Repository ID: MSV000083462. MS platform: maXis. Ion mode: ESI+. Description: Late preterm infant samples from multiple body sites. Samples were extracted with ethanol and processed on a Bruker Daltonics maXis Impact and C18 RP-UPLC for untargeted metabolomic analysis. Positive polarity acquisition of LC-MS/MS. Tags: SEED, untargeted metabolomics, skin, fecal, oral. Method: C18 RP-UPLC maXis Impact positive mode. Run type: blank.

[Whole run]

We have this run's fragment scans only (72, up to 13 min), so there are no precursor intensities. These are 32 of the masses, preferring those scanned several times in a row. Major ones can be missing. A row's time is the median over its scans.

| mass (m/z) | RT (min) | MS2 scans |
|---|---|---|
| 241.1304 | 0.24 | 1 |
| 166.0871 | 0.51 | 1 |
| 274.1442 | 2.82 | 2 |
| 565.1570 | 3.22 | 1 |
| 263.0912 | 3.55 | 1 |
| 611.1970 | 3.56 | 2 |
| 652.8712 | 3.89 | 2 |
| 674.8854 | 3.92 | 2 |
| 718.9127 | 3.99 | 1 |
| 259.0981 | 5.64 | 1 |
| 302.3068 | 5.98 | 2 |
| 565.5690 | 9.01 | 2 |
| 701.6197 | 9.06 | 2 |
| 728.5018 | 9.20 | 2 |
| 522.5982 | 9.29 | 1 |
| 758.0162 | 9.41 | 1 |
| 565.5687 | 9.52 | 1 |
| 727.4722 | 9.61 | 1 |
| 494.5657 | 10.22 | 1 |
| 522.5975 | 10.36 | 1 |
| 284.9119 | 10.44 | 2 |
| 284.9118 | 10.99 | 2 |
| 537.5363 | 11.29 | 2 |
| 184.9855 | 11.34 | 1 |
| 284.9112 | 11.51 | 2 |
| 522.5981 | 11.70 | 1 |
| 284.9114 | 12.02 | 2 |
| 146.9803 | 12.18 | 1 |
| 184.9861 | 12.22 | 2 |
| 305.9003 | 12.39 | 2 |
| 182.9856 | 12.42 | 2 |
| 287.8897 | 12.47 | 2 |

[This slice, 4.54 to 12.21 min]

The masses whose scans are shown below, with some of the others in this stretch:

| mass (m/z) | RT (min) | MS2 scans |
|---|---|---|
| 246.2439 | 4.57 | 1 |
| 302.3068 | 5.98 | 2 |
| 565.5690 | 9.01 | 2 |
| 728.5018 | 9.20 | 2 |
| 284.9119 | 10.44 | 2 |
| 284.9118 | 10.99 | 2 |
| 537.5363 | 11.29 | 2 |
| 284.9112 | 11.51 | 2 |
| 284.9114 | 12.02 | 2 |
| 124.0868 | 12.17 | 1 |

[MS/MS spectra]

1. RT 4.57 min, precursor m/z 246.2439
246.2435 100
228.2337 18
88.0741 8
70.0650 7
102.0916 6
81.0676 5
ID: Ion formula C14H32NO2+; adduct and structure open.
Peak assignments: 228.2337: C14H30NO+; 246.2435: C14H32NO2+ (precursor)

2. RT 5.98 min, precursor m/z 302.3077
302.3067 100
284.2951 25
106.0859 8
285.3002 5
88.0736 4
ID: Ion formula C18H40NO2+; adduct and structure open.
Peak assignments: 284.2951: C18H38NO+; 302.3067: C18H40NO2+ (precursor)

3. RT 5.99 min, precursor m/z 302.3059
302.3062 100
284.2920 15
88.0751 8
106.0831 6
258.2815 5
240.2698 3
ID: Ion formula C18H40NO2+; adduct and structure open.
Peak assignments: 240.2698: C16H34N+; 258.2815: C16H36NO+; 284.2920: C18H38NO+; 302.3062: C18H40NO2+ (precursor)

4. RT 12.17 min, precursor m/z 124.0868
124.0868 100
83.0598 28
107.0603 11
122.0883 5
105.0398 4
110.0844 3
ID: Ion formula C6H10N3+; adduct and structure open.
Peak assignments: 83.0598: C4H7N2+; 107.0603: C6H7N2+; 124.0868: C6H10N3+ (precursor)

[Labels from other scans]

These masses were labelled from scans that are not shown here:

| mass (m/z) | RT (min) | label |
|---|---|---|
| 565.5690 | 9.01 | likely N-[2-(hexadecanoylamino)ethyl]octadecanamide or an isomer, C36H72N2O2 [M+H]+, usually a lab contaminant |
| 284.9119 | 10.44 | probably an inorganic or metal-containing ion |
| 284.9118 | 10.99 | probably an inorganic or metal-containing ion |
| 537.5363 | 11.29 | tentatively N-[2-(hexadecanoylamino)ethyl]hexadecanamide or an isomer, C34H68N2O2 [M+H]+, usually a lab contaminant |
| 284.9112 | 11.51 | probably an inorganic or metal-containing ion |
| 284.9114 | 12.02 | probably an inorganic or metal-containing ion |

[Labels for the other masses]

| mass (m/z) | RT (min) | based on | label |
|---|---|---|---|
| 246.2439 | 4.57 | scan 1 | C14H32NO2+ |
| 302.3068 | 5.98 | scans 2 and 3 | C18H40NO2+ |
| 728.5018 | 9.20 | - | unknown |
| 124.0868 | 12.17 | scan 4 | C6H10N3+ |